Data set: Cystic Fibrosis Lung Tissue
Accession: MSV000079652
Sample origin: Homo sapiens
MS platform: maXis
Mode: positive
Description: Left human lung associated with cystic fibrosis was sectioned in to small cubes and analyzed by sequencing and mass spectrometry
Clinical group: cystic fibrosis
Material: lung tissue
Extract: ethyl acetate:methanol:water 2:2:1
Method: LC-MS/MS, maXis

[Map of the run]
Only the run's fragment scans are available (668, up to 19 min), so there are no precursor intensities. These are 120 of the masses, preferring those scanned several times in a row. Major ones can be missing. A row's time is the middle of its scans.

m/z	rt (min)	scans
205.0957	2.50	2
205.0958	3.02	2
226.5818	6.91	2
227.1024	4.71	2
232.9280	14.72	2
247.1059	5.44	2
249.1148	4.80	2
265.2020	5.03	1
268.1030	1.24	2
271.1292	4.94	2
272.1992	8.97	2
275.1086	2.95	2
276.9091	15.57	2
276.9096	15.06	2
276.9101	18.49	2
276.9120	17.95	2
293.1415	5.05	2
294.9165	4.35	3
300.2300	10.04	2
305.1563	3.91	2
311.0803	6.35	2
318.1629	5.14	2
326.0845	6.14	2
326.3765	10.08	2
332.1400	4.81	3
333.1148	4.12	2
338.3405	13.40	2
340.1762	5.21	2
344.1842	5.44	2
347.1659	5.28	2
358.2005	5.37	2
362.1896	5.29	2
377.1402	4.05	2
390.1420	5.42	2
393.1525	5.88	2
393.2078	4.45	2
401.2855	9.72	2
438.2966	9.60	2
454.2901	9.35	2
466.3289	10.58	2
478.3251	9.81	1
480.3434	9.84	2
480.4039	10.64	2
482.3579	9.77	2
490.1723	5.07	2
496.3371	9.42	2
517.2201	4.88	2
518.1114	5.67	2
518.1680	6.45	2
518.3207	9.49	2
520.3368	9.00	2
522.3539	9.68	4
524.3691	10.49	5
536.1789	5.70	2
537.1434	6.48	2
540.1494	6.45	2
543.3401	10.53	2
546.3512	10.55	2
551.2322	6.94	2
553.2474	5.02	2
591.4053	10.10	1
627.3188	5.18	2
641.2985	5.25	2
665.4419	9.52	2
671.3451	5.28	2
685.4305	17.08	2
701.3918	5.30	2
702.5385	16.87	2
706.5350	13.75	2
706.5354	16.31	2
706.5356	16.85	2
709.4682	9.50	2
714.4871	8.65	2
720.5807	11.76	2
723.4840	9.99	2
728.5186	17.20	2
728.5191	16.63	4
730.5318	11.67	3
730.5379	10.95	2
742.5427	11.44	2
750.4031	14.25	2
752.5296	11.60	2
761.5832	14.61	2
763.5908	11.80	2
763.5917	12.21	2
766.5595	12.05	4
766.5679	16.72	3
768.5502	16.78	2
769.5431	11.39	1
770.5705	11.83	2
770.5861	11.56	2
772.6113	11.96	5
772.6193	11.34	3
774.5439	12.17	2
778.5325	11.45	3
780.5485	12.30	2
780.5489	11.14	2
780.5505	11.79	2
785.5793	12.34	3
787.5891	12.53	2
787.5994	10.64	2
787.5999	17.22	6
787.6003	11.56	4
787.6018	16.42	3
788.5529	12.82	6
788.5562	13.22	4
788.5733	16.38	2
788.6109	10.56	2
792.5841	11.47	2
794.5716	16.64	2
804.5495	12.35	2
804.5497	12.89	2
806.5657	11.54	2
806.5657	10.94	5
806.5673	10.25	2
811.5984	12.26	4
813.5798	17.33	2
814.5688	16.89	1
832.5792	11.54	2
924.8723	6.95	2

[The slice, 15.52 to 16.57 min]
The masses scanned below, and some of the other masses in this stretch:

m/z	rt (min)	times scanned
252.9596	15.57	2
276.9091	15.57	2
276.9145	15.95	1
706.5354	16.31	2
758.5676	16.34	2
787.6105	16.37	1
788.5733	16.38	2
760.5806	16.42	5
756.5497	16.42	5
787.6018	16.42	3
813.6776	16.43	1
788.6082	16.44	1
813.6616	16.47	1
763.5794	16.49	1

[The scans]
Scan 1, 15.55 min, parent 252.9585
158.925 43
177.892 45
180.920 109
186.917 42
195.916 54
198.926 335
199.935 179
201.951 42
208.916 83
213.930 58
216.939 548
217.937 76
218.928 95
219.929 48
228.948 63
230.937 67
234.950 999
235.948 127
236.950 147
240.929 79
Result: Likely inorganic or metal-containing ion.

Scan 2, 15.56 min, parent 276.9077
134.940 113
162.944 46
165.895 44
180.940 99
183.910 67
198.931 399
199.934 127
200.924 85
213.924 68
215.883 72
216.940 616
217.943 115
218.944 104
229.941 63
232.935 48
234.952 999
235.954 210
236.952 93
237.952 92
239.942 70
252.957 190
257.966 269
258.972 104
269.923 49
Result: Likely inorganic or metal-containing ion.

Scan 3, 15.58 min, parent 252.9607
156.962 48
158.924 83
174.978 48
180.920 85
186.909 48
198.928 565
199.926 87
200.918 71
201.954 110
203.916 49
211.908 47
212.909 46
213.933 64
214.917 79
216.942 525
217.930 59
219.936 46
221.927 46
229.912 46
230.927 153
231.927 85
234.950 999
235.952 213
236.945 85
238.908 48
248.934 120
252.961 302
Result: Likely inorganic or metal-containing ion.

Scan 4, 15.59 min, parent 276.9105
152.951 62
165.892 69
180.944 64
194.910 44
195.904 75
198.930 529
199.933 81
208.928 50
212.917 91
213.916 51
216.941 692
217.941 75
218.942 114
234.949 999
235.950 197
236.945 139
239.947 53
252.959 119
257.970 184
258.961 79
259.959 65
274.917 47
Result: Likely inorganic or metal-containing ion.

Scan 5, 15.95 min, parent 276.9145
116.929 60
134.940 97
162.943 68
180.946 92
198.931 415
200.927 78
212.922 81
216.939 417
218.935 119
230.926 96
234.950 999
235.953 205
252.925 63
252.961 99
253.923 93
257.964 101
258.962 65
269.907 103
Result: Likely inorganic or metal-containing ion.

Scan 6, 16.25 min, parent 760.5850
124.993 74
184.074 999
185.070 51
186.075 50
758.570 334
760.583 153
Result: Lipid: PC 34:1 (C42H82NO8P, [M+H]+).
Assigned peaks:
  186.075 C8H12NO4+
  760.583 precursor

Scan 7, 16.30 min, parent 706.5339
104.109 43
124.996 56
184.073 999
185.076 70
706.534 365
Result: Likely formula C38H76NO8P ([M+H]+, ion C38H77NO8P+). Likely class: Glycerophospholipids.

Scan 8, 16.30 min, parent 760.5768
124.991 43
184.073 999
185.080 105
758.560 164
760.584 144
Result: Likely formula C42H82NO8P ([M+H]+, ion C42H83NO8P+). Likely class: Glycerophospholipids.
Assigned peaks:
  185.080 C9H13O4+
  760.584 precursor

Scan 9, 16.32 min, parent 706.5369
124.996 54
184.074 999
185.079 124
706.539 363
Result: Lipid: PC 30:0 (C38H76NO8P, [M+H]+).

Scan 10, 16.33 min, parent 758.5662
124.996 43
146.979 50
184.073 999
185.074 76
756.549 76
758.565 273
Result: Lipid PC 34:2 (C42H80NO8P, [M+H]+); chains and positions are not fixed.

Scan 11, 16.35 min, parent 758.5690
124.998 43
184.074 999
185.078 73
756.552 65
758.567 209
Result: Lipid PC 34:2 (C42H80NO8P, [M+H]+); chains and positions are not fixed.

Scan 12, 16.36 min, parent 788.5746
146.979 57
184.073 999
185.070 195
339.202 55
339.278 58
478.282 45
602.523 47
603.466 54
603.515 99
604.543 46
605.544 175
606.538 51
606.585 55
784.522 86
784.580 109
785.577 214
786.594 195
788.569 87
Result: Likely formula C43H82NO9P ([M+H]+, ion C43H83NO9P+).
Assigned peaks:
  602.523 C35H73NO4P+
  788.569 precursor

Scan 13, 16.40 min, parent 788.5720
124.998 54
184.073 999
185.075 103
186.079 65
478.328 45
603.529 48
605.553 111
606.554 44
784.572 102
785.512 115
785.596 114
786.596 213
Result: Ion formula probably C43H83NO9P+.
Assigned peaks:
  124.998 C2H6O4P+
  478.328 C24H49NO6P+

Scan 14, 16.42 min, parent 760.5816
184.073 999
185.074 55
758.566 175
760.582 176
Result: Lipid: PC 34:1 (C42H82NO8P, [M+H]+).

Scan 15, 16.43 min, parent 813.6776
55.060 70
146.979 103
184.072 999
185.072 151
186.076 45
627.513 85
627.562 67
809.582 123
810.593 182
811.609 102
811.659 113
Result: Composition C47H94N2O6P+; not identified further.

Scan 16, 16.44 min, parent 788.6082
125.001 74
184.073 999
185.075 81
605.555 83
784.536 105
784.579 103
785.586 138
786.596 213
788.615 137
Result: Likely formula C44H86NO8P ([M+H]+, ion C44H87NO8P+). Likely class: Glycerophospholipids.

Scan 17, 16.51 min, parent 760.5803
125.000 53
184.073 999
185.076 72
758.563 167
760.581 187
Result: [M+H]+ of PC 34:1, C42H82NO8P (rule-based lipid annotation).
Assigned peaks:
  125.000 C2H6O4P+
  760.581 precursor

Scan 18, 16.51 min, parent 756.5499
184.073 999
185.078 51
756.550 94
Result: Likely formula C42H78NO8P ([M+H]+, ion C42H79NO8P+). Likely class: Glycerophospholipids.

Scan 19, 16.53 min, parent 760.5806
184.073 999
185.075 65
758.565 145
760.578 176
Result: Level 3: PC 34:1 | C42H82NO8P | [M+H]+.

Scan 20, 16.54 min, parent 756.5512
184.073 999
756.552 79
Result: Likely formula C42H78NO8P ([M+H]+, ion C42H79NO8P+). Likely class: Glycerophospholipids.

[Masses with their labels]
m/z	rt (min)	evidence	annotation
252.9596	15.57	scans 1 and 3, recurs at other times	probably an inorganic or metal-containing ion (perhaps background, or a peak's tail)
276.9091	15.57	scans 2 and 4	probably an inorganic or metal-containing ion
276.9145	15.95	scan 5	probably an inorganic or metal-containing ion
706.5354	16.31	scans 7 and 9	PC 30:0, C38H76NO8P [M+H]+
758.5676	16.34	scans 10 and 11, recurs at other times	PC 34:2, C42H80NO8P [M+H]+ (perhaps background, or a peak's tail)
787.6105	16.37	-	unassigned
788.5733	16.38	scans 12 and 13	probably C43H82NO9P [M+H]+
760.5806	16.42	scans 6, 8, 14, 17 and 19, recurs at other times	PC 34:1, C42H82NO8P [M+H]+ (perhaps background, or a peak's tail)
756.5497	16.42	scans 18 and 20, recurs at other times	probably C42H78NO8P [M+H]+ (perhaps background, or a peak's tail)
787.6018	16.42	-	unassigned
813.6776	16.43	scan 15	probably C47H94N2O6P+
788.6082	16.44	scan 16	probably C44H86NO8P [M+H]+
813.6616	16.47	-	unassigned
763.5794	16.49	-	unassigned